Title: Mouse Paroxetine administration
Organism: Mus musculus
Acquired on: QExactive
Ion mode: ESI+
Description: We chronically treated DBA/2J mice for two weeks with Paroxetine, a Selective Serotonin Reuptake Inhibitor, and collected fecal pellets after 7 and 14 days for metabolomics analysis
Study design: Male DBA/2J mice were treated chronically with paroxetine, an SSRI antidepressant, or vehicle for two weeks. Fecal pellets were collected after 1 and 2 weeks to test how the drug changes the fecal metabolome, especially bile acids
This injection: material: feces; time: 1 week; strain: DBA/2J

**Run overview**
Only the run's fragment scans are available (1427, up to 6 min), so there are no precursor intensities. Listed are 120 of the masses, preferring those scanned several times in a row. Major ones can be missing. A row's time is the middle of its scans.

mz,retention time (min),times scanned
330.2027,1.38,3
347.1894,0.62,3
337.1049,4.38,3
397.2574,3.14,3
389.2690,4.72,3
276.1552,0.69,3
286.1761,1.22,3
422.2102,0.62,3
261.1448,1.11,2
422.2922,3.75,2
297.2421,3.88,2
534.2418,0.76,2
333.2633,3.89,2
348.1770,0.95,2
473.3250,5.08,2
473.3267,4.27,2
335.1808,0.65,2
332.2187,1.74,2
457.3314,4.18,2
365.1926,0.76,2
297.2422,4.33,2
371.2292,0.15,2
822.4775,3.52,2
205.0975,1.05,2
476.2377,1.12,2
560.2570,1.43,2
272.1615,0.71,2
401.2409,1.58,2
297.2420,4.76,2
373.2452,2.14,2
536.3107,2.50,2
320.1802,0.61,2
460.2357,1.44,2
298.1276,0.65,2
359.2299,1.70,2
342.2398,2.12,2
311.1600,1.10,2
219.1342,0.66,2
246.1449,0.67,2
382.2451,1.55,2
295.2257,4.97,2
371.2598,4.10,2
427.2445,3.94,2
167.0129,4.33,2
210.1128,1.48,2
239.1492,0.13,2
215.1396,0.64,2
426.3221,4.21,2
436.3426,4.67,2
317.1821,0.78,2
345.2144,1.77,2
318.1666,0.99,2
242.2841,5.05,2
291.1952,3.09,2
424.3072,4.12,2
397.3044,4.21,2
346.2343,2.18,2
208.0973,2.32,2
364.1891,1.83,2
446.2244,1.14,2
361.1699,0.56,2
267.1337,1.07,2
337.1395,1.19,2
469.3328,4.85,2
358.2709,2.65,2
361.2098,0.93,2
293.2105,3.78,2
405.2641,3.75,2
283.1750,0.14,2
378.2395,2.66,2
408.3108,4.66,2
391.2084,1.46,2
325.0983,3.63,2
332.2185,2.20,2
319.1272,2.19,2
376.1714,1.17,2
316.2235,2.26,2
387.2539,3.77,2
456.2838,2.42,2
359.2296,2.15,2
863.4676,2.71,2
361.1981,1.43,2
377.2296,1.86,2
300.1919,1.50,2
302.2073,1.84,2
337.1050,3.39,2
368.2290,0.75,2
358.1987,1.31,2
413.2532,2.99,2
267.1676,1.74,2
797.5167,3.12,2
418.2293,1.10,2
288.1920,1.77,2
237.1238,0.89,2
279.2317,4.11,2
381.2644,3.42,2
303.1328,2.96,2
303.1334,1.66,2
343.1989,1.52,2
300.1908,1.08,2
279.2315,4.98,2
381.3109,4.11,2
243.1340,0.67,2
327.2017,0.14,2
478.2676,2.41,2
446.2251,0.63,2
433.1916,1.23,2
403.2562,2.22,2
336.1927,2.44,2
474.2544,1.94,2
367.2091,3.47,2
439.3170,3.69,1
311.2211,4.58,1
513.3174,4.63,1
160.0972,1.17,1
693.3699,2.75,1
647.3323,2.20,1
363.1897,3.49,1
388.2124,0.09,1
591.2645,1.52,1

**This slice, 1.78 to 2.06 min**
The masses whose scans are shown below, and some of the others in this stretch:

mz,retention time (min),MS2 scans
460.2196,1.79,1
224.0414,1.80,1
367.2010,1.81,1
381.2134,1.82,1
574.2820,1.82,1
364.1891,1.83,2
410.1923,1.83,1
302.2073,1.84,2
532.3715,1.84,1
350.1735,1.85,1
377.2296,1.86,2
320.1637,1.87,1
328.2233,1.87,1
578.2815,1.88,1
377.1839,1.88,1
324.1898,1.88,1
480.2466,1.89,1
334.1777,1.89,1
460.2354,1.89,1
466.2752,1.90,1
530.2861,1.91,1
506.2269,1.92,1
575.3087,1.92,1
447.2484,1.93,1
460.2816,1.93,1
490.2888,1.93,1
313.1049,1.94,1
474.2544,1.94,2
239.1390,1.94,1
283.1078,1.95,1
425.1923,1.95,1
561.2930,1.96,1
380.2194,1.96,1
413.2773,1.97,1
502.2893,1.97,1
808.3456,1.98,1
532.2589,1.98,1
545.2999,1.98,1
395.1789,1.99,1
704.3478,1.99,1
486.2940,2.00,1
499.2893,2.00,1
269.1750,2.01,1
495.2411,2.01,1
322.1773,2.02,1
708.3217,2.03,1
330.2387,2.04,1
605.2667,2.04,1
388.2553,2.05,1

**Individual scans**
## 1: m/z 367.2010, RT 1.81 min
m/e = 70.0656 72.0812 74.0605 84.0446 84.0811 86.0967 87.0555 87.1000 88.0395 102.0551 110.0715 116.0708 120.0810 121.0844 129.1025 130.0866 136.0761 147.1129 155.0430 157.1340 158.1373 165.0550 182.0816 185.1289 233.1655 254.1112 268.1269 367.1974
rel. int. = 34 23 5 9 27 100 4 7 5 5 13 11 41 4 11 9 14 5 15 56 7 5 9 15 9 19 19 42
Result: Ion formula probably C14H31N4O5S+. This ion alone may not settle the call. (p = 0.85).
Peaks: 70.0656 C4H8N+ | 72.0812 C4H10N+ | 74.0605 C3H8NO+ | 84.0446 C4H6NO+ | 84.0811 C5H10N+ | 86.0967 C5H12N+ | 87.0555 C3H7N2O+ | 88.0395 C3H6NO2+ | 102.0551 C4H8NO2+ | 110.0715 C5H8N3+ | 116.0708 C5H10NO2+ | 129.1025 C6H13N2O+ | 130.0866 C6H12NO2+ | 136.0761 C8H10NO+ | 147.1129 C6H15N2O2+ | 157.1340 C8H17N2O+ | 165.0550 C9H9O3+ | 182.0816 C9H12NO3+ | 185.1289 C9H17N2O2+ (C5H14N2O3S lost) | 367.1974 precursor

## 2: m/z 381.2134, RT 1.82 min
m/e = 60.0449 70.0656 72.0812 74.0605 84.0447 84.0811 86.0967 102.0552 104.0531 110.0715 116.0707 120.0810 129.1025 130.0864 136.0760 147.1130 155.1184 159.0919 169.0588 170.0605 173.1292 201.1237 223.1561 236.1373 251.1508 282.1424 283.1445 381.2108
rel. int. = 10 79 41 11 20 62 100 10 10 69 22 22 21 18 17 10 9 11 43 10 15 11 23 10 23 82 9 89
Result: C16H30N4NaO5+; most likely C16H30N4O5 as [M+Na]+. No structure assigned. (p = 0.78).
Possible structures for C16H30N4O5 [M+Na]+ (probability): Ile-Gln-Val, CCC(C)C(N)C(=O)NC(CCC(N)=O)C(=O)NC(C(=O)O)C(C)C, p=15% | Leu-Gln-Val, CC(C)CC(N)C(=O)NC(CCC(N)=O)C(=O)NC(C(=O)O)C(C)C, p=3% | not listed, p=82%
Peaks: 60.0449 C2H6NO+ | 70.0656 C4H8N+ | 72.0812 C4H10N+ | 74.0605 C3H8NO+ | 84.0447 C4H6NO+ | 84.0811 C5H10N+ | 86.0967 C5H12N+ | 102.0552 C4H8NO2+ | 110.0715 C5H8N3+ | 116.0707 C5H10NO2+ | 129.1025 C6H13N2O+ | 130.0864 C6H12NO2+ | 136.0760 C8H10NO+ | 147.1130 C6H15N2O2+ | 155.1184 C8H15N2O+ | 159.0919 C10H11N2+ | 169.0588 C5H10N2NaO3+ | 173.1292 C8H17N2O2+ | 201.1237 C9H17N2O3+ (C7H13N2NaO2 lost) | 223.1561 C11H19N4O+ (C5H11NaO4 lost) | 236.1373 C10H19N3NaO2+ (C6H11NO3 lost) | 282.1424 C11H21N3NaO4+ (C5H9NO lost) | 381.2108 precursor

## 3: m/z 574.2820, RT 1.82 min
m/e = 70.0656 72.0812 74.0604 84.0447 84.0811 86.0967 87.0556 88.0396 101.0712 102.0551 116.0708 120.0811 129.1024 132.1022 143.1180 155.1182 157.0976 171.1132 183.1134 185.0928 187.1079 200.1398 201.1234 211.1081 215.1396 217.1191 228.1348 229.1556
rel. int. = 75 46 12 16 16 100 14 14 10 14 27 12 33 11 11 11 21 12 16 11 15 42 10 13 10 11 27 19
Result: C23H40N7O10+; most likely C23H39N7O10 as [M+H]+. No structure assigned. (p = 0.78).
Peaks: 70.0656 C4H8N+ | 72.0812 C4H10N+ | 74.0604 C3H8NO+ | 84.0447 C4H6NO+ | 84.0811 C5H10N+ | 86.0967 C5H12N+ | 87.0556 C3H7N2O+ | 88.0396 C3H6NO2+ | 101.0712 C4H9N2O+ | 102.0551 C4H8NO2+ | 116.0708 C5H10NO2+ | 129.1024 C6H13N2O+ | 132.1022 C6H14NO2+ | 143.1180 C7H15N2O+ | 155.1182 C8H15N2O+ | 157.0976 C7H13N2O2+ | 171.1132 C8H15N2O2+ | 183.1134 C9H15N2O2+ | 185.0928 C8H13N2O3+ | 187.1079 C8H15N2O3+ | 200.1398 C9H18N3O2+ | 201.1234 C9H17N2O3+ | 211.1081 C10H15N2O3+ | 215.1396 C10H19N2O3+ | 228.1348 C10H18N3O3+ | 229.1556 C11H21N2O3+

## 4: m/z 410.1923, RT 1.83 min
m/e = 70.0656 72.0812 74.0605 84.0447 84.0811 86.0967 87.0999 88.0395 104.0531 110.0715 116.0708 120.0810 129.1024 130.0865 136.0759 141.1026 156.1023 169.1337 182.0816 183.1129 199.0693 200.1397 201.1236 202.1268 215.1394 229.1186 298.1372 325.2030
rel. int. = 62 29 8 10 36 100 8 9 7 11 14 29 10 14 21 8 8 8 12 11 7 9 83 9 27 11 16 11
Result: Tentatively Asp-Ile-Tyr, CCC(C)C(NC(=O)C(N)CC(=O)O)C(=O)NC(Cc1ccc(O)cc1)C(=O)O or a related isomer (C19H27N3O7, [M+H]+). (p = 0.52).
Possible structures for C19H27N3O7 [M+H]+ (probability): Asp-Ile-Tyr, CCC(C)C(NC(=O)C(N)CC(=O)O)C(=O)NC(Cc1ccc(O)cc1)C(=O)O, p=32% | Asp-Leu-Tyr, CC(C)CC(NC(=O)C(N)CC(=O)O)C(=O)NC(Cc1ccc(O)cc1)C(=O)O, p=8% | not listed, p=60%
Peaks: 70.0656 C4H8N+ | 72.0812 C4H10N+ | 74.0605 C3H8NO+ | 84.0447 C4H6NO+ | 84.0811 C5H10N+ | 86.0967 C5H12N+ | 88.0395 C3H6NO2+ | 110.0715 C5H8N3+ | 116.0708 C5H10NO2+ | 129.1024 C6H13N2O+ | 130.0865 C6H12NO2+ | 136.0759 C8H10NO+ | 141.1026 C7H13N2O+ | 156.1023 C8H14NO2+ | 169.1337 C9H17N2O+ | 182.0816 C9H12NO3+ | 183.1129 C9H15N2O2+ | 200.1397 C9H18N3O2+ | 201.1236 C9H17N2O3+ | 215.1394 C10H19N2O3+ (C9H9NO4 lost) | 229.1186 C10H17N2O4+ (C9H11NO3 lost)

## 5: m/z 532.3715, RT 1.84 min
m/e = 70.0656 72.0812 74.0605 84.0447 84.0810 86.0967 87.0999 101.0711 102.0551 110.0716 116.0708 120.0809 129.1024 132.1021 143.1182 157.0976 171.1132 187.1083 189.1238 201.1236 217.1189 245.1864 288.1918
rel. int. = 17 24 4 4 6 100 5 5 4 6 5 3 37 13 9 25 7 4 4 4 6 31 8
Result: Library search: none. No formula scored well. Small ions: 86.0967 C5H12N+, 84.0810 C5H10N+, 72.0812 C4H10N+, 70.0656 C4H8N+.

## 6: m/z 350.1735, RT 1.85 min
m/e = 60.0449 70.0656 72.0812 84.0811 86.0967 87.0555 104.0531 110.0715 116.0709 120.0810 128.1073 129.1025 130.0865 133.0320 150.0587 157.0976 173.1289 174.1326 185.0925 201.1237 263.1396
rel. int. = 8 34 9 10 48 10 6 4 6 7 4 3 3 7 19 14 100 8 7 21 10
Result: C14H28N3O5S+; most likely C14H27N3O5S as [M+H]+. No structure assigned. (p = 0.99). Likely class: Carboxylic acids and derivatives.
Peaks: 60.0449 C2H6NO+ | 70.0656 C4H8N+ | 72.0812 C4H10N+ | 84.0811 C5H10N+ | 86.0967 C5H12N+ | 87.0555 C3H7N2O+ | 104.0531 C4H10NS+ | 110.0715 C5H8N3+ | 116.0709 C5H10NO2+ | 133.0320 C5H9O2S+ | 150.0587 C5H12NO2S+ | 157.0976 C7H13N2O2+ (C7H15NO3S lost) | 173.1289 C8H17N2O2+ (C6H11NO3S lost) | 185.0925 C8H13N2O3+ (C6H15NO2S lost) | 201.1237 C9H17N2O3+ (C5H11NO2S lost) | 263.1396 C14H19N2O3+

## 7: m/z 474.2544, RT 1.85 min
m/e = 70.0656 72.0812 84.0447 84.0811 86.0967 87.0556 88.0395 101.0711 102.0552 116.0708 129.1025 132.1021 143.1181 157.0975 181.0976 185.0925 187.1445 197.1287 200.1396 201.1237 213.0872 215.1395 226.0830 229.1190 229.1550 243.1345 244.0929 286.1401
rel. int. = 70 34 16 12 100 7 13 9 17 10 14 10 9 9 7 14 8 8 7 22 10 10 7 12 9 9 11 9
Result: C20H36N5O8+; most likely C20H35N5O8 as [M+H]+. No structure assigned. This scan alone may not settle the call. (p = 0.90).
Peaks: 70.0656 C4H8N+ | 72.0812 C4H10N+ | 84.0447 C4H6NO+ | 84.0811 C5H10N+ | 86.0967 C5H12N+ | 87.0556 C3H7N2O+ | 88.0395 C3H6NO2+ | 101.0711 C4H9N2O+ | 102.0552 C4H8NO2+ | 116.0708 C5H10NO2+ | 129.1025 C6H13N2O+ | 132.1021 C6H14NO2+ | 143.1181 C7H15N2O+ | 157.0975 C7H13N2O2+ | 181.0976 C9H13N2O2+ | 185.0925 C8H13N2O3+ | 187.1445 C9H19N2O2+ | 197.1287 C10H17N2O2+ | 200.1396 C9H18N3O2+ | 201.1237 C9H17N2O3+ | 213.0872 C9H13N2O4+ | 215.1395 C10H19N2O3+ | 226.0830 C9H12N3O4+ | 229.1190 C10H17N2O4+ | 229.1550 C11H21N2O3+ | 243.1345 C11H19N2O4+ | 244.0929 C9H14N3O5+ | 286.1401 C12H20N3O5+ (C8H16N2O3 lost)

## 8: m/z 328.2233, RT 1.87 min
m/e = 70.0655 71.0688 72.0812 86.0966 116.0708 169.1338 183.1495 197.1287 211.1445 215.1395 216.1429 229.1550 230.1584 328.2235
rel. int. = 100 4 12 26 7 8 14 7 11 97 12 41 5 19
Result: C16H30N3O4+; most likely C16H29N3O4 as [M+H]+. No structure assigned. (p = 1.00).
Possible structures for C16H29N3O4 [M+H]+ (probability): Ile-Pro-Val, CCC(C)C(N)C(=O)N1CCCC1C(=O)NC(C(=O)O)C(C)C, p=28% | Leu-Pro-Val, CC(C)CC(N)C(=O)N1CCCC1C(=O)NC(C(=O)O)C(C)C, p=10% | CCC(C)C(NC(=O)C1CCCN1C(=O)C(N)C(C)C)C(=O)O, p=3% | not listed, p=59%
Peaks: 70.0655 C4H8N+ | 72.0812 C4H10N+ | 86.0966 C5H12N+ | 116.0708 C5H10NO2+ | 169.1338 C9H17N2O+ (C7H13NO3 lost) | 183.1495 C10H19N2O+ (C6H11NO3 lost) | 197.1287 C10H17N2O2+ (C6H13NO2 lost) | 211.1445 C11H19N2O2+ (C5H11NO2 lost) | 215.1395 C10H19N2O3+ (C6H11NO lost) | 229.1550 C11H21N2O3+ (C5H9NO lost) | 328.2235 precursor

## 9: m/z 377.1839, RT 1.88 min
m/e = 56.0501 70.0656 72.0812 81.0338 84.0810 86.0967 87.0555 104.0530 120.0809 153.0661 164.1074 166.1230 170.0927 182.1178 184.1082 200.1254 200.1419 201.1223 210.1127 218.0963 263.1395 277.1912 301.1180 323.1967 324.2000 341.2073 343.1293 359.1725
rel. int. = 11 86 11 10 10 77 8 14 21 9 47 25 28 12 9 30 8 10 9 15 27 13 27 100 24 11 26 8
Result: C15H29N4O5S+; most likely C15H28N4O5S as [M+H]+. No structure assigned. This scan alone may not settle the call. (p = 0.82).
Peaks: 56.0501 C3H6N+ | 70.0656 C4H8N+ | 72.0812 C4H10N+ | 81.0338 C5H5O+ | 84.0810 C5H10N+ | 86.0967 C5H12N+ | 87.0555 C3H7N2O+ | 104.0530 C4H10NS+ | 153.0661 C7H9N2O2+ | 164.1074 C10H14NO+ | 166.1230 C10H16NO+ | 170.0927 C7H12N3O2+ | 182.1178 C10H16NO2+ (C5H13N3O3S lost) | 184.1082 C8H14N3O2+ (C7H15NO3S lost) | 210.1127 C11H16NO3+ (C4H13N3O2S lost) | 218.0963 C8H16N3O2S+ (C7H13NO3 lost) | 263.1395 C14H19N2O3+

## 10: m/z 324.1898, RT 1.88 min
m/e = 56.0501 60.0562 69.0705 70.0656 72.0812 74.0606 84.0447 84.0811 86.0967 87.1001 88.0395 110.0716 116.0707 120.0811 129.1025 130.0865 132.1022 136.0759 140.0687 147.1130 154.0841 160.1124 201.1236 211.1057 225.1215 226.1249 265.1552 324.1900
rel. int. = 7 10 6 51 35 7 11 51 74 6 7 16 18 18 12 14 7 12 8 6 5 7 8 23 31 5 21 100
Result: C14H27N3NaO4+; most likely C14H27N3O4 as [M+Na]+. No structure assigned. (p = 0.78).
Peaks: 56.0501 C3H6N+ | 69.0705 C5H9+ | 70.0656 C4H8N+ | 72.0812 C4H10N+ | 74.0606 C3H8NO+ | 84.0447 C4H6NO+ | 84.0811 C5H10N+ | 86.0967 C5H12N+ | 88.0395 C3H6NO2+ | 110.0716 C5H8N3+ | 116.0707 C5H10NO2+ | 129.1025 C6H13N2O+ (C8H14NNaO3 lost) | 130.0865 C6H12NO2+ (C8H15N2NaO2 lost) | 132.1022 C6H14NO2+ (C8H13N2NaO2 lost) | 136.0759 C8H10NO+ | 140.0687 C5H11NNaO2+ (C9H16N2O2 lost) | 147.1130 C6H15N2O2+ (C8H12NNaO2 lost) | 154.0841 C6H13NNaO2+ (C8H14N2O2 lost) | 160.1124 C11H14N+ | 201.1236 C9H17N2O3+ (C5H10NNaO lost) | 211.1057 C8H16N2NaO3+ (C6H11NO lost) | 225.1215 C9H18N2NaO3+ (C5H9NO lost) | 265.1552 C14H21N2O3+ | 324.1900 precursor

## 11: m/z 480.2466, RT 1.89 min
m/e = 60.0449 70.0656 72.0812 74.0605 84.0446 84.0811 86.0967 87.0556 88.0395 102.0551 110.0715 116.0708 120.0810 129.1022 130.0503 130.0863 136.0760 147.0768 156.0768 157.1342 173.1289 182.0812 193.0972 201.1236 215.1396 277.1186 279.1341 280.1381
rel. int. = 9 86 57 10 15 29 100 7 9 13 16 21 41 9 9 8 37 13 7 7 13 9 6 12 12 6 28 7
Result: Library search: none. No formula scored well. Small ions: 157.1342 C8H17N2O+, 156.0768 C6H10N3O2+, 130.0503 C5H8NO3+, 116.0708 C5H10NO2+, 102.0551 C4H8NO2+, 88.0395 C3H6NO2+, 87.0556 C3H7N2O+, 86.0967 C5H12N+, 84.0811 C5H10N+, 84.0446 C4H6NO+, 74.0605 C3H8NO+, 72.0812 C4H10N+, 70.0656 C4H8N+, 60.0449 C2H6NO+.

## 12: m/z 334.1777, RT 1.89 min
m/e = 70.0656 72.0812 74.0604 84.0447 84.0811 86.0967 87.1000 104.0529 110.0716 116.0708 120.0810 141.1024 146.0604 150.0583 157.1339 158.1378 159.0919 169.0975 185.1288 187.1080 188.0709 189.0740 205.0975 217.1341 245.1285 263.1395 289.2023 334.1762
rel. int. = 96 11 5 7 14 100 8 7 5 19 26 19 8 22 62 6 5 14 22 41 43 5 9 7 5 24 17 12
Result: Ion formula probably C17H24N3O4+. (p = 0.64).
Peaks: 70.0656 C4H8N+ | 72.0812 C4H10N+ | 74.0604 C3H8NO+ | 84.0447 C4H6NO+ | 84.0811 C5H10N+ | 86.0967 C5H12N+ | 110.0716 C5H8N3+ | 116.0708 C5H10NO2+ | 141.1024 C7H13N2O+ (C10H11NO3 lost) | 146.0604 C9H8NO+ (C8H16N2O3 lost) | 157.1339 C8H17N2O+ (C9H7NO3 lost) | 159.0919 C10H11N2+ (C7H13NO4 lost) | 169.0975 C8H13N2O2+ (C9H11NO2 lost) | 185.1288 C9H17N2O2+ (C8H7NO2 lost) | 187.1080 C8H15N2O3+ (C9H9NO lost) | 188.0709 C11H10NO2+ (C6H14N2O2 lost) | 205.0975 C11H13N2O2+ (C6H11NO2 lost) | 217.1341 C13H17N2O+ (C4H7NO3 lost) | 245.1285 C14H17N2O2+ (C3H7NO2 lost) | 263.1395 C14H19N2O3+ (C3H5NO lost) | 334.1762 precursor

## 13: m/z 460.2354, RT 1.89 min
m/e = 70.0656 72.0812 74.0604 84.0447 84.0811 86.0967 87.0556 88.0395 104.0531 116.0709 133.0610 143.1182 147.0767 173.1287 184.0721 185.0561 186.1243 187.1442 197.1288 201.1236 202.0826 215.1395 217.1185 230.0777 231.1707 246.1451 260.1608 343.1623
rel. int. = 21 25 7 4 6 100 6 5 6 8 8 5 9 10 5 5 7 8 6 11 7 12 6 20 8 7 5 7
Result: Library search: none. No formula scored well. Small ions: 147.0767 C5H11N2O3+, 116.0709 C5H10NO2+, 88.0395 C3H6NO2+, 87.0556 C3H7N2O+, 86.0967 C5H12N+, 84.0811 C5H10N+, 74.0604 C3H8NO+, 72.0812 C4H10N+, 70.0656 C4H8N+.

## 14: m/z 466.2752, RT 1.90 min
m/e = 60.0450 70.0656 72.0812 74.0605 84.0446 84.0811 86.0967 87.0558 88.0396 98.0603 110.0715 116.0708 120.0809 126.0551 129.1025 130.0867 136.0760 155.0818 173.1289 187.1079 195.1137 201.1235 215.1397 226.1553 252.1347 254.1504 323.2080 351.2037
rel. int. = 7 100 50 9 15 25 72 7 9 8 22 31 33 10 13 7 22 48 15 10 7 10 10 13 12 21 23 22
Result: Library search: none. No formula scored well. Small ions: 130.0867 C6H12NO2+, 116.0708 C5H10NO2+, 88.0396 C3H6NO2+, 87.0558 C3H7N2O+, 86.0967 C5H12N+, 84.0811 C5H10N+, 84.0446 C4H6NO+, 74.0605 C3H8NO+, 72.0812 C4H10N+, 70.0656 C4H8N+, 60.0450 C2H6NO+.

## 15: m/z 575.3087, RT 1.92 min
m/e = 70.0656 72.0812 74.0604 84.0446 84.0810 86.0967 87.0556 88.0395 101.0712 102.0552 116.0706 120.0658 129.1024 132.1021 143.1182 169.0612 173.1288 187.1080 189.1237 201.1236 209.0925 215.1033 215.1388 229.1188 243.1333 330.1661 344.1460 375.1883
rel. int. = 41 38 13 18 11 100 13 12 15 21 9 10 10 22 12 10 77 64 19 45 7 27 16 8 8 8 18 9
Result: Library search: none. No formula scored well. Small ions: 116.0706 C5H10NO2+, 102.0552 C4H8NO2+, 101.0712 C4H9N2O+, 88.0395 C3H6NO2+, 87.0556 C3H7N2O+, 86.0967 C5H12N+, 84.0810 C5H10N+, 84.0446 C4H6NO+, 74.0604 C3H8NO+, 72.0812 C4H10N+, 70.0656 C4H8N+.

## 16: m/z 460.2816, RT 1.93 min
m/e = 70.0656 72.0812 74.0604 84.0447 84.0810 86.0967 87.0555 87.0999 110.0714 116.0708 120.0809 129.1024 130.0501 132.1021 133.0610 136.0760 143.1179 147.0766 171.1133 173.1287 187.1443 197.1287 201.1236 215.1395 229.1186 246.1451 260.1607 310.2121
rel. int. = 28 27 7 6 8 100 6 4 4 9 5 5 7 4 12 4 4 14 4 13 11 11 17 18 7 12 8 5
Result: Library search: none. Formula candidates: C25H38N3O5+, score 0.16. Small ions: 147.0766 C5H11N2O3+, 130.0501 C5H8NO3+, 116.0708 C5H10NO2+, 87.0555 C3H7N2O+, 86.0967 C5H12N+, 84.0810 C5H10N+, 84.0447 C4H6NO+, 74.0604 C3H8NO+, 72.0812 C4H10N+, 70.0656 C4H8N+.

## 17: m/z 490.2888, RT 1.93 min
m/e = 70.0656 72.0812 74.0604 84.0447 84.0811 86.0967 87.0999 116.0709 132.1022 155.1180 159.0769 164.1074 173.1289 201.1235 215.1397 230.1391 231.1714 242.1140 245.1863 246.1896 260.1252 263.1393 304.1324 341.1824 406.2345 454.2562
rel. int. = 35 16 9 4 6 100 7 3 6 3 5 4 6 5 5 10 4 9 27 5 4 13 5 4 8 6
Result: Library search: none. No formula scored well. Small ions: 86.0967 C5H12N+, 84.0811 C5H10N+, 74.0604 C3H8NO+, 72.0812 C4H10N+, 70.0656 C4H8N+.

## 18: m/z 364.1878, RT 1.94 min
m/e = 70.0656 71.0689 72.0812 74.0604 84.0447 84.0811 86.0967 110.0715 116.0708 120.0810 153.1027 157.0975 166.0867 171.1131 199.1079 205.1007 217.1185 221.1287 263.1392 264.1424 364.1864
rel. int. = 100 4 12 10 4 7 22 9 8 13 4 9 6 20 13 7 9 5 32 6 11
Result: Likely Thr-Pro-Phe, CC(O)C(N)C(=O)N1CCCC1C(=O)NC(Cc1ccccc1)C(=O)O or a close isomer (C18H25N3O5, [M+H]+). (p = 0.73). Likely class: Polypeptides.
Peaks: 70.0656 C4H8N+ | 72.0812 C4H10N+ | 74.0604 C3H8NO+ | 84.0811 C5H10N+ | 86.0967 C5H12N+ | 110.0715 C5H8N3+ | 116.0708 C5H10NO2+ | 157.0975 C7H13N2O2+ | 166.0867 C9H12NO2+ (C9H14N2O3 lost) | 171.1131 C8H15N2O2+ (C10H11NO3 lost) | 199.1079 C9H15N2O3+ (C9H11NO2 lost) | 205.1007 C16H13+ | 217.1185 C9H17N2O4+ (C9H9NO lost) | 221.1287 C12H17N2O2+ (C6H9NO3 lost) | 263.1392 C14H19N2O3+ (C4H7NO2 lost) | 364.1864 precursor

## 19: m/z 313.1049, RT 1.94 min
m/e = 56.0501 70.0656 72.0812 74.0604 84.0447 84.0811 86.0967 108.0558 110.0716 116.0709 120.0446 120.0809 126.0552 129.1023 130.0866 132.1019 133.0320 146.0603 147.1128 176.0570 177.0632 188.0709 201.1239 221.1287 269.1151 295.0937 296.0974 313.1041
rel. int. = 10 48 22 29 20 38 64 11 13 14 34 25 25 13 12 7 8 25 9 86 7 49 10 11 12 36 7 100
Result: Likely Pteroic acid, Nc1nc(O)c2nc(CNc3ccc(C(=O)O)cc3)cnc2n1 (C14H12N6O3, [M+H]+). (p = 0.85).
Possible structures for C14H12N6O3 [M+H]+ (probability): Pteroic acid, Nc1nc(O)c2nc(CNc3ccc(C(=O)O)cc3)cnc2n1, p=85% | not listed, p=15%
Peaks: 56.0501 C3H6N+ | 70.0656 C4H8N+ | 84.0447 C4H6NO+ | 108.0558 C5H6N3+ | 110.0716 C5H8N3+ | 120.0446 C7H6NO+ (C7H7N5O2 lost) | 126.0552 C6H8NO2+ (C8H5N5O lost) | 146.0603 C9H8NO+ (C5H5N5O2 lost) | 176.0570 C7H6N5O+ (piece *Cc1cnc2nc(N)nc(O)c2n1) | 188.0709 C11H10NO2+ (C3H3N5O lost) | 269.1151 C13H13N6O+ (CO2 lost) | 295.0937 C14H11N6O2+ (H2O lost) | 313.1041 precursor

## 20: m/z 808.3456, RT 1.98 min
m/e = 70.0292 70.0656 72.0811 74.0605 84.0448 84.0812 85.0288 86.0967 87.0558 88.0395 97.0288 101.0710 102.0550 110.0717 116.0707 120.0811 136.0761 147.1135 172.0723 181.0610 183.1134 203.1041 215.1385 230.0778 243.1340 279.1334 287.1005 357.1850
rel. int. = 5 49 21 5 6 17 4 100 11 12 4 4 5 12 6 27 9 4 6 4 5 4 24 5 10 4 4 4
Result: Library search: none. No formula scored well. Small ions: 136.0761 C8H10NO+, 116.0707 C5H10NO2+, 88.0395 C3H6NO2+, 87.0558 C3H7N2O+, 86.0967 C5H12N+, 84.0812 C5H10N+, 84.0448 C4H6NO+, 74.0605 C3H8NO+, 72.0811 C4H10N+, 70.0656 C4H8N+.

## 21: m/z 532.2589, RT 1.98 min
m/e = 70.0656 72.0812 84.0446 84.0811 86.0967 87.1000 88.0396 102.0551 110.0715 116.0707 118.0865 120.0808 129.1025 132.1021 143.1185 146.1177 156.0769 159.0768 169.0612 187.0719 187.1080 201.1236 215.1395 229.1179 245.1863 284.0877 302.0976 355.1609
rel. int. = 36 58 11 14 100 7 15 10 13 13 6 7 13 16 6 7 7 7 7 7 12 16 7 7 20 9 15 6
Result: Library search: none. No formula scored well. Small ions: 143.1185 C7H15N2O+, 118.0865 C5H12NO2+, 116.0707 C5H10NO2+, 102.0551 C4H8NO2+, 88.0396 C3H6NO2+, 86.0967 C5H12N+, 84.0811 C5H10N+, 84.0446 C4H6NO+, 72.0812 C4H10N+, 70.0656 C4H8N+.

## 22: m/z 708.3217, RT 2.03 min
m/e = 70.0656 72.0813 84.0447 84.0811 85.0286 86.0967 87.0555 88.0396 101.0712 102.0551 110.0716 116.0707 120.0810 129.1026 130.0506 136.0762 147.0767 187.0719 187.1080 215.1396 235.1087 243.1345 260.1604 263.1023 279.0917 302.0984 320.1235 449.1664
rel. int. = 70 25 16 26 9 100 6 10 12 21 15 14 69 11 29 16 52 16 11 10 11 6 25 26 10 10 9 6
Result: C31H46N7O12+; most likely C31H45N7O12 as [M+H]+. No structure assigned. (p = 0.86).
Peaks: 70.0656 C4H8N+ | 72.0813 C4H10N+ | 84.0447 C4H6NO+ | 84.0811 C5H10N+ | 85.0286 C4H5O2+ | 86.0967 C5H12N+ | 87.0555 C3H7N2O+ | 88.0396 C3H6NO2+ | 101.0712 C4H9N2O+ | 102.0551 C4H8NO2+ | 110.0716 C5H8N3+ | 116.0707 C5H10NO2+ | 129.1026 C6H13N2O+ | 130.0506 C5H8NO3+ | 136.0762 C8H10NO+ | 147.0767 C5H11N2O3+ | 187.1080 C8H15N2O3+ | 215.1396 C10H19N2O3+ | 235.1087 C12H15N2O3+ | 260.1604 C11H22N3O4+ | 263.1023 C13H15N2O4+ | 279.0917 C20H11N2+ | 320.1235 C15H18N3O5+

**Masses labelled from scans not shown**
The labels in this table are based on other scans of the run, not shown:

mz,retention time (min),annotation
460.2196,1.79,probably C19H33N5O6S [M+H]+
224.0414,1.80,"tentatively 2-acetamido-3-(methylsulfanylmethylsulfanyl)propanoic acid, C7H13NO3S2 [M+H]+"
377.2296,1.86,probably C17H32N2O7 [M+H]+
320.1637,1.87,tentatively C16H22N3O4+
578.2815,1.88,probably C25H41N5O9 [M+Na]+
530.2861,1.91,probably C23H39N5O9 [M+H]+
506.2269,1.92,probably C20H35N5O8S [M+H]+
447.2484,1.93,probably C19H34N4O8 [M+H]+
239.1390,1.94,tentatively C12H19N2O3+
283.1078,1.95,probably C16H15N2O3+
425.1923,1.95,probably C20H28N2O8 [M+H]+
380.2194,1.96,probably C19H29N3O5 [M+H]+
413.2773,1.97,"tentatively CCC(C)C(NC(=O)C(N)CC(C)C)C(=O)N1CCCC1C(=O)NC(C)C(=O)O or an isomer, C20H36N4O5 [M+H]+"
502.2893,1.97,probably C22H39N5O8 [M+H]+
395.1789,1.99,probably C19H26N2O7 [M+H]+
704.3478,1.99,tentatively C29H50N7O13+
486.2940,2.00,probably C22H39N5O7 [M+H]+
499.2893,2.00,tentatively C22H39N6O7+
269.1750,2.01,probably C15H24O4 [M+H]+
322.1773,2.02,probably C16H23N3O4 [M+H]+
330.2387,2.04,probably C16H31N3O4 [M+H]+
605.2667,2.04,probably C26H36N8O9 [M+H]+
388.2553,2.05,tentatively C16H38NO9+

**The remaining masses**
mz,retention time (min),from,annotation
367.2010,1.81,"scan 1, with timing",probably [M+NH4]+ of the molecule that gives 350.1735 (C14H27N3O5S)
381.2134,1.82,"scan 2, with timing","probably C16H30N4O5 [M+Na]+, though it may just be [M+NH4]+ of the molecule that gives 364.1891 (likely Thr-Pro-Phe or an isomer)"
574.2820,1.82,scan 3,probably C23H39N7O10 [M+H]+
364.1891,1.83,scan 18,"likely Thr-Pro-Phe or an isomer, C18H25N3O5 [M+H]+"
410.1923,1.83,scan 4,"tentatively Asp-Ile-Tyr or an isomer, C19H27N3O7 [M+H]+"
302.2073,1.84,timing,probably [M+H]+ of the molecule that gives 324.1898 (C14H27N3O4)
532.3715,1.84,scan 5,unknown
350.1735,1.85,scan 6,probably C14H27N3O5S [M+H]+
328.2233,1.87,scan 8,probably C16H29N3O4 [M+H]+
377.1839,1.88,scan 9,probably C15H28N4O5S [M+H]+
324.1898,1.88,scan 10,probably C14H27N3O4 [M+Na]+
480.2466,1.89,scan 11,unknown
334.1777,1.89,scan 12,tentatively C17H24N3O4+
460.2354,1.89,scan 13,unknown
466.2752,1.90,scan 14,unknown
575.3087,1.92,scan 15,unknown
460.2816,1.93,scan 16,unknown
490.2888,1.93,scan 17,unknown
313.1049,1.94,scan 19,"likely Pteroic acid, C14H12N6O3 [M+H]+"
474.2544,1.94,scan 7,probably C20H35N5O8 [M+H]+
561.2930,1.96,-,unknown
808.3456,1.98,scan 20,unknown
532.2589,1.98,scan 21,unknown
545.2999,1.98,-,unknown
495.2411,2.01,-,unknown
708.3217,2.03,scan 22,probably C31H45N7O12 [M+H]+

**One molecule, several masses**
- At 1.85 min, 2 masses probably come from one molecule, C14H27N3O5S: 350.1735 [M+H]+ and 367.2010 [M+NH4]+.
- At 1.88 min, 2 masses probably come from one molecule, C14H27N3O4: 324.1898 [M+Na]+ and 302.2073 [M+H]+.